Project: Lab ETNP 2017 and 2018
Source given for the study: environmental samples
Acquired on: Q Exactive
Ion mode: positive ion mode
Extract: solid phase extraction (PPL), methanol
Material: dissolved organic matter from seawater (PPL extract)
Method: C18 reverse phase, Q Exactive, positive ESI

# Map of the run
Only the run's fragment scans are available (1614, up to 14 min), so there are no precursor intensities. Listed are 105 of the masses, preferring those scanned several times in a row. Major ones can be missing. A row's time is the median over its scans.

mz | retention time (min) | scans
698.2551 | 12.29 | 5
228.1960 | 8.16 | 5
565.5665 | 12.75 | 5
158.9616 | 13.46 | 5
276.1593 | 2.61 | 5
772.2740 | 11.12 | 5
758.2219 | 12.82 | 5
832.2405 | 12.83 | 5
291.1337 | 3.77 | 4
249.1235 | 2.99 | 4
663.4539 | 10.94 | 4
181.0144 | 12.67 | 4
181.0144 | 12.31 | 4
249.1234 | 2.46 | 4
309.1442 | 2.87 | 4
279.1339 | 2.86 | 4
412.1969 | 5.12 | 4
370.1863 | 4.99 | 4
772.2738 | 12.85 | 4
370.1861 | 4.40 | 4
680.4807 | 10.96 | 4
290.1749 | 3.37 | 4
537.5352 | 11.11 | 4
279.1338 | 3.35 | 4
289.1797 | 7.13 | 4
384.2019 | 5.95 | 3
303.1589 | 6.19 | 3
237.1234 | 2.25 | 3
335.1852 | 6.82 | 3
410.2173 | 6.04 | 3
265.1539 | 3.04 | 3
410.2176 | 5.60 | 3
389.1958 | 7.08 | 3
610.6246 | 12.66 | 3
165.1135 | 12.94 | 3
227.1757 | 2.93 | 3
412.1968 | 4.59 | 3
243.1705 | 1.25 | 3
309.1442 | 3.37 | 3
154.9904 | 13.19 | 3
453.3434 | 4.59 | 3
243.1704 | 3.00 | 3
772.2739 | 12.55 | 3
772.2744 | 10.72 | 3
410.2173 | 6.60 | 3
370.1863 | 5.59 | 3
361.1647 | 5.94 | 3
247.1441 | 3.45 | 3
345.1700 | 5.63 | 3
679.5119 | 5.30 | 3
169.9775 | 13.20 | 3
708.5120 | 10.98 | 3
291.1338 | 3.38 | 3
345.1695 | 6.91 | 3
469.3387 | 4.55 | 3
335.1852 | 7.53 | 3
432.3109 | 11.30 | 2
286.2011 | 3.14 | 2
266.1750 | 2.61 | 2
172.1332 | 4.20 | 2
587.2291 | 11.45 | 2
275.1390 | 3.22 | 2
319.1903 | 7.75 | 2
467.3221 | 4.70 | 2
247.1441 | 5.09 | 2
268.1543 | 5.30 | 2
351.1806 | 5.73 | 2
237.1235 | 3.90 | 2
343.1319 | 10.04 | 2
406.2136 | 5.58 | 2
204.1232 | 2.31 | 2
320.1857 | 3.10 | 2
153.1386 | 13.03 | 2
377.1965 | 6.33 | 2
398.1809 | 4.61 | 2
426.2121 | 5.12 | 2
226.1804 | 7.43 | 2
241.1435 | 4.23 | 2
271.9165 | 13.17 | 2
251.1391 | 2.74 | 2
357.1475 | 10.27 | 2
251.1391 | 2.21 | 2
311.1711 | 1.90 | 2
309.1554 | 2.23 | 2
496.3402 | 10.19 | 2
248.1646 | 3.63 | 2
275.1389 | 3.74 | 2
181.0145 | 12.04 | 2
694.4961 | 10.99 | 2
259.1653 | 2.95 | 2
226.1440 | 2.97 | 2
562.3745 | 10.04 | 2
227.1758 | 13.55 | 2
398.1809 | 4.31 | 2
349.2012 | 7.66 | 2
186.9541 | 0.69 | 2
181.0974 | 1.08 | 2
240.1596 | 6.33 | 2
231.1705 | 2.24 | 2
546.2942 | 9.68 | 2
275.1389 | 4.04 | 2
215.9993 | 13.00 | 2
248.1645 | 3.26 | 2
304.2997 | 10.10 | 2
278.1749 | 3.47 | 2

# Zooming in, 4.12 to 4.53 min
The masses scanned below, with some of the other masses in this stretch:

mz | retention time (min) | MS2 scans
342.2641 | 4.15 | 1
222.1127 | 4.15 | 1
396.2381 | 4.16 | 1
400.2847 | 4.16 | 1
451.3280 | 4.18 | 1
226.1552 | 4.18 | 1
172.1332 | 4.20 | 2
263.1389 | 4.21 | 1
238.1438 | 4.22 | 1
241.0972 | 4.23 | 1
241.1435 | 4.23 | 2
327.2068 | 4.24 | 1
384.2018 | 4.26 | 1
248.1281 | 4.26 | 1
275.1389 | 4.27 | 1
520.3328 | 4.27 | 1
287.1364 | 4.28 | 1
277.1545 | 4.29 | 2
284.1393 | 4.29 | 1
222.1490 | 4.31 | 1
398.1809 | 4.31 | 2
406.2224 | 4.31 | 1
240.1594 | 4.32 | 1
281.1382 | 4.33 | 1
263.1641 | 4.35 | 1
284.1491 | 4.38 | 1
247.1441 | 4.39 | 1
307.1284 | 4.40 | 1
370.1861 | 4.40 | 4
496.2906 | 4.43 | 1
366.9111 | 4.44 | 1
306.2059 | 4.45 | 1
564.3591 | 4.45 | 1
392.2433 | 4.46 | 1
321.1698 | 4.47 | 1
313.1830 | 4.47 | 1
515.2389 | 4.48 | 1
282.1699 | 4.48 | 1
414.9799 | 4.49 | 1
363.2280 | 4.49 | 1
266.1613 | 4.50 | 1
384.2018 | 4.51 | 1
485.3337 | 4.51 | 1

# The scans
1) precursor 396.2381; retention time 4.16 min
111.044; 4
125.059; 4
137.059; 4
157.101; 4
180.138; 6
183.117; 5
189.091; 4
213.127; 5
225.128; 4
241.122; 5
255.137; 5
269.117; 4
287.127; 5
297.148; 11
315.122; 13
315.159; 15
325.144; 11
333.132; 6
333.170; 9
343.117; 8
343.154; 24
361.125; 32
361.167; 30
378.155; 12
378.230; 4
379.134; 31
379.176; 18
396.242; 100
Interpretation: Low-mass fragments fit 157.101 C12H13+, 111.044 C6H7O2+. No formula scored well. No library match.

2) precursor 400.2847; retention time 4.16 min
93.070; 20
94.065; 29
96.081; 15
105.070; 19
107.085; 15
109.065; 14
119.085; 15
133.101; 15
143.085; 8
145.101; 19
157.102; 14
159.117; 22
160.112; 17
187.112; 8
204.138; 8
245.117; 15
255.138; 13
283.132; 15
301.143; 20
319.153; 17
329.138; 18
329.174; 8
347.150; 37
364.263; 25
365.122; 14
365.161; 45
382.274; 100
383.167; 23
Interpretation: Best ion formula, uncertain: C25H38NO3+.
Peak formulas, by exact mass:
93.070 C7H9+
94.065 C6H8N+
96.081 C6H10N+
105.070 C8H9+
107.085 C8H11+
109.065 C7H9O+
119.085 C9H11+
133.101 C10H13+
143.085 C11H11+
145.101 C11H13+
157.102 C12H13+
159.117 C12H15+
160.112 C11H14N+
187.112 C13H15O+
204.138 C13H18NO+
245.117 C15H17O3+
255.138 C17H19O2+
364.263 C25H34NO+ (loss of 2 H2O)
382.274 C25H36NO2+ (loss of H2O)

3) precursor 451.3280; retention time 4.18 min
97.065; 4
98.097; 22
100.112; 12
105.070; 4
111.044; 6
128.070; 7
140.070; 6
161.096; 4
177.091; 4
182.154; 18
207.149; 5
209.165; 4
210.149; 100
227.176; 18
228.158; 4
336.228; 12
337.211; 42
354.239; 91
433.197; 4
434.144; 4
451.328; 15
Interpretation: C24H43N4O4+; most likely C24H42N4O4 as [M+H]+. No structure assigned. Likely class: Lactams.
Peak formulas, by exact mass:
98.097 C6H12N+
100.112 C6H14N+
111.044 C6H7O2+
128.070 C6H10NO2+
140.070 C7H10NO2+
161.096 C11H13O+
182.154 C11H20NO+
207.149 C12H19N2O+
209.165 C12H21N2O+
210.149 C12H20NO2+
227.176 C12H23N2O2+
336.228 C18H30N3O3+
337.211 C18H29N2O4+
354.239 C18H32N3O4+ (loss of C6H11N)
451.328 C24H43N4O4+ (precursor)
Ranked candidates for C24H42N4O4 [M+H]+:
O=C1CCCCC(=O)NCCCCCCNC(=O)CCCCC(=O)NCCCCC=CN1 (in silico) (0.15)
something else (0.85)

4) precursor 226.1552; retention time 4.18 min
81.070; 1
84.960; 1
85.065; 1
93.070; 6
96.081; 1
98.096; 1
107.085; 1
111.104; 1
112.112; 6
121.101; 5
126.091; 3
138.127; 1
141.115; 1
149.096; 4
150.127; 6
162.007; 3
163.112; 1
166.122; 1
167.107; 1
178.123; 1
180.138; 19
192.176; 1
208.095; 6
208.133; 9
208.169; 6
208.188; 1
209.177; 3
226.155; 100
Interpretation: Low-mass fragments fit 150.127 C10H16N+, 149.096 C10H13O+, 138.127 C9H16N+, 126.091 C7H12NO+, 121.101 C9H13+, 112.112 C7H14N+, 98.096 C6H12N+, 93.070 C7H9+. No formula scored well. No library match.

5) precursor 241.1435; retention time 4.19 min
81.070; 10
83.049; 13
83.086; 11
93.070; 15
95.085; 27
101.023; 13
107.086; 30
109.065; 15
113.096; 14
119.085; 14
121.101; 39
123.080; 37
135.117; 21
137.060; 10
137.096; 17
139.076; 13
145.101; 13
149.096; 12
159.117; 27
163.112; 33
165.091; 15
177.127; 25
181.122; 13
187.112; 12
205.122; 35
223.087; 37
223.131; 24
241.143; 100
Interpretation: C13H21O4+; most likely C13H20O4 as [M+H]+. No structure assigned.
Peak formulas, by exact mass:
81.070 C6H9+
83.049 C5H7O+
83.086 C6H11+
93.070 C7H9+
95.085 C7H11+
101.023 C4H5O3+
107.086 C8H11+
109.065 C7H9O+
113.096 C7H13O+
119.085 C9H11+
121.101 C9H13+
123.080 C8H11O+
135.117 C10H15+
137.060 C8H9O2+
137.096 C9H13O+
139.076 C8H11O2+
145.101 C11H13+
149.096 C10H13O+ (loss of C3H8O3)
159.117 C12H15+
163.112 C11H15O+ (loss of C2H6O3)
165.091 C10H13O2+ (loss of C3H8O2)
177.127 C12H17O+ (loss of CH2O2 + H2O)
181.122 C11H17O2+ (loss of C2H4O2)
187.112 C13H15O+ (loss of 3 H2O)
205.122 C13H17O2+ (loss of 2 H2O)
241.143 C13H21O4+ (precursor)

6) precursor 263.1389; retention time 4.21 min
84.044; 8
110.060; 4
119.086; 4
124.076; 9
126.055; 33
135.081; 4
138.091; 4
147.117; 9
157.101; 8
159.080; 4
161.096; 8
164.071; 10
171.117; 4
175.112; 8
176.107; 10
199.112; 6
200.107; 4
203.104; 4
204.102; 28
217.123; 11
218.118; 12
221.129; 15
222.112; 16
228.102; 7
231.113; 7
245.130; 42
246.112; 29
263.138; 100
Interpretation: Ion formula C14H19N2O3+; adduct and structure open.
Peak formulas, by exact mass:
84.044 C4H6NO+
110.060 C6H8NO+
119.086 C9H11+
124.076 C7H10NO+
126.055 C6H8NO2+
135.081 C9H11O+
138.091 C8H12NO+
147.117 C11H15+
157.101 C12H13+
159.080 C11H11O+
161.096 C11H13O+
164.071 C9H10NO2+ (loss of C5H9NO)
171.117 C13H15+ (loss of CH4N2O3)
175.112 C12H15O+ (loss of C2H4N2O2)
176.107 C11H14NO+ (loss of C3H5NO2)
200.107 C13H14NO+ (loss of CH5NO2)
204.102 C12H14NO2+ (loss of C2H5NO)
218.118 C13H16NO2+ (loss of CH3NO)
221.129 C12H17N2O2+ (loss of C2H2O)
222.112 C12H16NO3+ (loss of C2H3N)
228.102 C14H14NO2+ (loss of H2O + NH3)
231.113 C13H15N2O2+ (loss of CH4O)
246.112 C14H16NO3+ (loss of NH3)
263.138 C14H19N2O3+ (precursor)

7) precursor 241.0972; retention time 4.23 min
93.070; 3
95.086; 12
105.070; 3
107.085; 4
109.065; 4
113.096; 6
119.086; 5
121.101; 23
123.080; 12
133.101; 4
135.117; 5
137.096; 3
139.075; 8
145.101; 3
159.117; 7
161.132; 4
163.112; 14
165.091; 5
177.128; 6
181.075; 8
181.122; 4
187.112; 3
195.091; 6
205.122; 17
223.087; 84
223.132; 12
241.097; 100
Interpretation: Ion formula C14H13N2O2+; adduct and structure open.

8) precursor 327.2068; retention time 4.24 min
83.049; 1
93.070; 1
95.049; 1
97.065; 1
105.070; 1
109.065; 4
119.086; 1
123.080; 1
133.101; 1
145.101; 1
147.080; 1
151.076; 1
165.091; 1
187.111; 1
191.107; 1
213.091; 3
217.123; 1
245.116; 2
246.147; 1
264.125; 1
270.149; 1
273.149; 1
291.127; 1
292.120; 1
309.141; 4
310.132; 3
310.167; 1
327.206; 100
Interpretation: Low-mass fragments fit 151.076 C9H11O2+, 145.101 C11H13+, 133.101 C10H13+, 123.080 C8H11O+, 119.086 C9H11+, 109.065 C7H9O+, 105.070 C8H9+, 97.065 C6H9O+, 95.049 C6H7O+, 93.070 C7H9+, 83.049 C5H7O+. No formula scored well. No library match.

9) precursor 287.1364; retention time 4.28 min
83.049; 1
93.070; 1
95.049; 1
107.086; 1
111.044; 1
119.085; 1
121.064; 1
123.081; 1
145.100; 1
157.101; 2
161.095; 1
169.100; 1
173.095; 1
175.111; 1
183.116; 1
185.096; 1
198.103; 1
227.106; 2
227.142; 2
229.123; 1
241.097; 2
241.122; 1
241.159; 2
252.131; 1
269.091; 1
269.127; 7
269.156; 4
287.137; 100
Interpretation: Best ion formula, uncertain: C14H20N2NaO3+.
Peak formulas, by exact mass:
83.049 C5H7O+
93.070 C7H9+
95.049 C6H7O+
107.086 C8H11+
111.044 C6H7O2+
119.085 C9H11+
121.064 C8H9O+
123.081 C8H11O+
157.101 C12H13+
161.095 C11H13O+
175.111 C12H15O+
185.096 C13H13O+
198.103 C14H14O+•
269.127 C14H18N2NaO2+ (loss of H2O)
287.137 C14H20N2NaO3+ (precursor)
Ranked candidates for C14H20N2O3 [M+Na]+:
Vorinostat, O=C(CCCCCCC(=O)Nc1ccccc1)NO (0.32)
something else (0.68)

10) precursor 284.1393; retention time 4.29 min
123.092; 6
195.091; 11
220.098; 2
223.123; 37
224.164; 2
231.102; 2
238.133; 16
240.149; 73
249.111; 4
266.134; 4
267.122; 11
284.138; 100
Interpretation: Best ion formula, uncertain: C16H18N3O2+.
Peak formulas, by exact mass:
123.092 C7H11N2+
195.091 C13H11N2+ (loss of C3H7NO2)
223.123 C15H15N2+ (loss of CH3NO2)
238.133 C15H16N3+ (loss of CH2O2)
240.149 C15H18N3+ (loss of CO2)
284.138 C16H18N3O2+ (precursor)

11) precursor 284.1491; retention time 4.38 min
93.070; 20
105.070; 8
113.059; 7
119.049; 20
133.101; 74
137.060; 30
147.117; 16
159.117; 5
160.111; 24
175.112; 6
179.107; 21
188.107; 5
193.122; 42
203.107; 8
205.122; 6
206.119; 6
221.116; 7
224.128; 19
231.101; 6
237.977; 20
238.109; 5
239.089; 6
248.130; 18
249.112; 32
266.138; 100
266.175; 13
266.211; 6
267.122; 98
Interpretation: Ion formula C14H22NO5+; adduct and structure open.
Peak formulas, by exact mass:
93.070 C7H9+
105.070 C8H9+
113.059 C6H9O2+
119.049 C8H7O+
133.101 C10H13+
137.060 C8H9O2+
147.117 C11H15+
159.117 C12H15+
175.112 C12H15O+
179.107 C11H15O2+
188.107 C12H14NO+
193.122 C12H17O2+ (loss of C2H5NO3)
203.107 C13H15O2+
205.122 C13H17O2+ (loss of CH5NO3)
221.116 C13H17O3+ (loss of CH5NO2)
224.128 C12H18NO3+ (loss of C2H4O2)
231.101 C14H15O3+ (loss of 2 H2O + NH3)
249.112 C14H17O4+ (loss of H2O + NH3)
266.138 C14H20NO4+ (loss of H2O)
267.122 C14H19O5+ (loss of NH3)

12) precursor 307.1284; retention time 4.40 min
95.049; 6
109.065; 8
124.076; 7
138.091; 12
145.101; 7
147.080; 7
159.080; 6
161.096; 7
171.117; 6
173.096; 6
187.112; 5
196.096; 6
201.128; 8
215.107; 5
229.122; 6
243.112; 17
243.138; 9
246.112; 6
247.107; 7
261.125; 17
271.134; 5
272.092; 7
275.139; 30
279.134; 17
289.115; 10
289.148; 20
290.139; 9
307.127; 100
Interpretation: Best ion formula, uncertain: C15H19N2O5+.
Peak formulas, by exact mass:
95.049 C6H7O+
109.065 C7H9O+
124.076 C7H10NO+
138.091 C8H12NO+
145.101 C11H13+
147.080 C10H11O+
159.080 C11H11O+
161.096 C11H13O+
171.117 C13H15+
173.096 C12H13O+
187.112 C13H15O+
196.096 C10H14NO3+
201.128 C14H17O+
215.107 C14H15O2+ (loss of CH4N2O3)
243.112 C14H15N2O2+ (loss of CH2O2 + H2O)
246.112 C14H16NO3+ (loss of CH3NO2)
247.107 C13H15N2O3+ (loss of C2H4O2)
272.092 C15H14NO4+ (loss of H2O + NH3)
279.134 C14H19N2O4+ (loss of CO)
307.127 C15H19N2O5+ (precursor)

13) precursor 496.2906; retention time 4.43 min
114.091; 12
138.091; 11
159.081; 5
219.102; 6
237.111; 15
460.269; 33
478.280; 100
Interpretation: Ion formula C26H42NO8+; adduct and structure open.
Peak formulas, by exact mass:
114.091 C6H12NO+
138.091 C8H12NO+
159.081 C11H11O+
219.102 C13H15O3+
237.111 C13H17O4+
460.269 C26H38NO6+ (loss of 2 H2O)
478.280 C26H40NO7+ (loss of H2O)

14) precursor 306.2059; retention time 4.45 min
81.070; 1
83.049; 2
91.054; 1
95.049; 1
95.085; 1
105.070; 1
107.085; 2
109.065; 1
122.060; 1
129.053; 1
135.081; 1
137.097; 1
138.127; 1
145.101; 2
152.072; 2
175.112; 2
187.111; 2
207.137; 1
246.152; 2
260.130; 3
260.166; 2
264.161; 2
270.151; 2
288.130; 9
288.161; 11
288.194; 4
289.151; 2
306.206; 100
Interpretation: Mass differences fit H2O to 288.194. Low-mass fragments fit 145.101 C11H13+, 138.127 C9H16N+, 137.097 C9H13O+, 135.081 C9H11O+, 122.060 C7H8NO+, 109.065 C7H9O+, 107.085 C8H11+, 105.070 C8H9+, 95.085 C7H11+, 95.049 C6H7O+, 91.054 C7H7+, 83.049 C5H7O+, 81.070 C6H9+. No formula scored well. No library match.

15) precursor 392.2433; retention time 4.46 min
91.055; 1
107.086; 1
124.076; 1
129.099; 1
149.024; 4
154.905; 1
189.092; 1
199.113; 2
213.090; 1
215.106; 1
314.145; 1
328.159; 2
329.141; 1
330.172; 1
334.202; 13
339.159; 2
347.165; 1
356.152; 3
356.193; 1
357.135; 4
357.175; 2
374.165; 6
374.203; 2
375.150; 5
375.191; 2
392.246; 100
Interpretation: Low-mass fragments fit 124.076 C7H10NO+, 107.086 C8H11+, 91.055 C7H7+. No formula scored well. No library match.

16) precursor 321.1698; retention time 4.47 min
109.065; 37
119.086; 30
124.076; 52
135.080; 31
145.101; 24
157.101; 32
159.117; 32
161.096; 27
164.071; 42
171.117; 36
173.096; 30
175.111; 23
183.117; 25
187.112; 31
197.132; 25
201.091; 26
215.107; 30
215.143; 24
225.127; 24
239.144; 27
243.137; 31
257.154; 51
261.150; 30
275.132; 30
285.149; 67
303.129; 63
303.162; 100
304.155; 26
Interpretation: Mass differences fit 2 H2O to 285.149, CH2O2 + H2O to 257.154, C6H10O4 to 175.111, C6H10O5 to 159.117. Low-mass fragments fit 171.117 C13H15+, 159.117 C12H15+, 157.101 C12H13+, 145.101 C11H13+, 135.080 C9H11O+, 124.076 C7H10NO+, 119.086 C9H11+, 109.065 C7H9O+. No formula scored well. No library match.

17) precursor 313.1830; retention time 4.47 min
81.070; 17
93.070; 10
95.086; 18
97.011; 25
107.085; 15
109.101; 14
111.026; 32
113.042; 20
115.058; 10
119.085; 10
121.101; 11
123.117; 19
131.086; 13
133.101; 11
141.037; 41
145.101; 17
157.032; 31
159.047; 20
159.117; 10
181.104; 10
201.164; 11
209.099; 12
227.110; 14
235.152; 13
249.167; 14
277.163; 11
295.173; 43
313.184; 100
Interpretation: Best ion formula, uncertain: C17H29O3S+.
Peak formulas, by exact mass:
81.070 C6H9+
93.070 C7H9+
95.086 C7H11+
97.011 C5H5S+
107.085 C8H11+
109.101 C8H13+
111.026 C6H7S+
113.042 C6H9S+
115.058 C6H11S+
119.085 C9H11+
121.101 C9H13+
123.117 C9H15+
131.086 C10H11+
133.101 C10H13+
141.037 C7H9OS+
145.101 C11H13+
157.032 C7H9O2S+
159.047 C7H11O2S+
159.117 C12H15+
181.104 C11H17S+
201.164 C15H21+
209.099 C12H17OS+
227.110 C12H19O2S+ (loss of C5H10O)
235.152 C15H23S+ (loss of C2H6O3)
249.167 C16H25S+ (loss of CH2O2 + H2O)
295.173 C17H27O2S+ (loss of H2O)
313.184 C17H29O3S+ (precursor)

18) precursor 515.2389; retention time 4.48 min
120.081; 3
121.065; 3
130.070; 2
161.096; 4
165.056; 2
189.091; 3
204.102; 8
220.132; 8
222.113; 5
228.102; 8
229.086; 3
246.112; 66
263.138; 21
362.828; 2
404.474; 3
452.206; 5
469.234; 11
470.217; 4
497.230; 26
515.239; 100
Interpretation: C27H35N2O8+; most likely C27H34N2O8 as [M+H]+. No structure assigned.
Peak formulas, by exact mass:
120.081 C8H10N+
121.065 C8H9O+
161.096 C11H13O+
189.091 C12H13O2+
204.102 C12H14NO2+
220.132 C13H18NO2+
222.113 C12H16NO3+
228.102 C14H14NO2+
246.112 C14H16NO3+
452.206 C26H30NO6+ (loss of CH5NO2)
469.234 C26H33N2O6+ (loss of CH2O2)
470.217 C26H32NO7+ (loss of CH3NO)
497.230 C27H33N2O7+ (loss of H2O)
515.239 C27H35N2O8+ (precursor)

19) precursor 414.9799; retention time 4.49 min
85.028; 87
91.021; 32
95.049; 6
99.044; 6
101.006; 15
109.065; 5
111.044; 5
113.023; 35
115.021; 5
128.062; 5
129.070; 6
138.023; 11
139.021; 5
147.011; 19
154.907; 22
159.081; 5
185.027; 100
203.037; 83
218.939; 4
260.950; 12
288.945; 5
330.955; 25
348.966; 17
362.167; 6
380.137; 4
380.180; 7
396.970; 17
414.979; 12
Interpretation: Mass differences fit H2O to 396.970. Low-mass fragments fit 129.070 C10H9+, 113.023 C5H5O3+, 111.044 C6H7O2+, 99.044 C5H7O2+, 95.049 C6H7O+, 85.028 C4H5O2+. Tentative formulas, best first: C15H11O10S2+, score 0.08. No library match.

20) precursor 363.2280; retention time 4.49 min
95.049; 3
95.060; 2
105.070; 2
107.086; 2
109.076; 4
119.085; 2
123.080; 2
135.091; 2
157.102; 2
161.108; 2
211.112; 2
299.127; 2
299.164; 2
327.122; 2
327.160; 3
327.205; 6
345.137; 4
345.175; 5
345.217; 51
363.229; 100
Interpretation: C20H31N2O4+; most likely C20H30N2O4 as [M+H]+. No structure assigned. This scan alone may not settle the call.
Peak formulas, by exact mass:
95.049 C6H7O+
107.086 C8H11+
109.076 C6H9N2+
299.164 C19H23O3+
327.205 C20H27N2O2+ (loss of 2 H2O)
345.217 C20H29N2O3+ (loss of H2O)
363.229 C20H31N2O4+ (precursor)

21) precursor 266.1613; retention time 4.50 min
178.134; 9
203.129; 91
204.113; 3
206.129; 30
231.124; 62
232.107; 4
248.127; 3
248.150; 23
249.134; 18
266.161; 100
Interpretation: C12H20N5O2+; most likely C12H19N5O2 as [M+H]+. No structure assigned.
Peak formulas, by exact mass:
178.134 C10H16N3+ (loss of C2H4N2O2)
203.129 C11H15N4+ (loss of CH5NO2)
206.129 C11H16N3O+ (loss of CH4N2O)
231.124 C12H15N4O+ (loss of H2O + NH3)
248.150 C12H18N5O+ (loss of H2O)
249.134 C12H17N4O2+ (loss of NH3)
266.161 C12H20N5O2+ (precursor)

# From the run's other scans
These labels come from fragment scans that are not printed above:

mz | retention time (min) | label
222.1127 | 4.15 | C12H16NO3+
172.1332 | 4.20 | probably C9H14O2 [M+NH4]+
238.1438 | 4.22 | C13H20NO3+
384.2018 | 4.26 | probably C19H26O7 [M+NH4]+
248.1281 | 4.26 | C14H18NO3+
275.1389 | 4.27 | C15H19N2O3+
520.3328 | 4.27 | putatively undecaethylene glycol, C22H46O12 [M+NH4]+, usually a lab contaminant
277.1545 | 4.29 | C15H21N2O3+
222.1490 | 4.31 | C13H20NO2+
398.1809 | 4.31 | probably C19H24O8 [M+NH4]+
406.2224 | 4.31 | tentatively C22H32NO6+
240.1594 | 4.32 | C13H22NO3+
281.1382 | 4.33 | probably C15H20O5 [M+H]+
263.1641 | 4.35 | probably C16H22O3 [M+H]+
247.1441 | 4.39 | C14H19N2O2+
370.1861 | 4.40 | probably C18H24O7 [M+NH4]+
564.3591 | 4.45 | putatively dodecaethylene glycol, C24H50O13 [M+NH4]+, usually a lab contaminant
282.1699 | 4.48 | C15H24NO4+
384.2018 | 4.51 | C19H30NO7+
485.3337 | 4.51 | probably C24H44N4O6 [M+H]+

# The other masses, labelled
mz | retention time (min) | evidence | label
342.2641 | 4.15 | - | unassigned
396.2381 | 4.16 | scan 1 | unassigned
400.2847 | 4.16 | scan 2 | tentatively C25H38NO3+
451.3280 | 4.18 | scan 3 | probably C24H42N4O4 [M+H]+
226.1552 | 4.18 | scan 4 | unassigned
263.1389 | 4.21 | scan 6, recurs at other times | C14H19N2O3+ (perhaps background, or a peak's tail)
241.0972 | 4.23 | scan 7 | probably C14H13N2O2+
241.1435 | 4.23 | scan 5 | probably C13H20O4 [M+H]+
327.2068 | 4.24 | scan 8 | unassigned
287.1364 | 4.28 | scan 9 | tentatively C14H20N2NaO3+
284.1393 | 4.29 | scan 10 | tentatively C16H18N3O2+
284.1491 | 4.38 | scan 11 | C14H22NO5+
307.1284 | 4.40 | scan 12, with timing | tentatively C15H19N2O5+, though it may just be [M+2Na-H]+ of the molecule that gives 263.1641 (C16H22O3)
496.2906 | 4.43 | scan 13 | C26H42NO8+
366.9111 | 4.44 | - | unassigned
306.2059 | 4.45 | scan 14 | unassigned
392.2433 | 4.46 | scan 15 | unassigned
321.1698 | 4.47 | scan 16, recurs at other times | unassigned (perhaps background, or a peak's tail)
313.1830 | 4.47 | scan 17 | tentatively C17H29O3S+
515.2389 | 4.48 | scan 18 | probably C27H34N2O8 [M+H]+
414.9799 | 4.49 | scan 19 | unassigned
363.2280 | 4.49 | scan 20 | probably C20H30N2O4 [M+H]+
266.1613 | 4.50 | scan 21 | probably C12H19N5O2 [M+H]+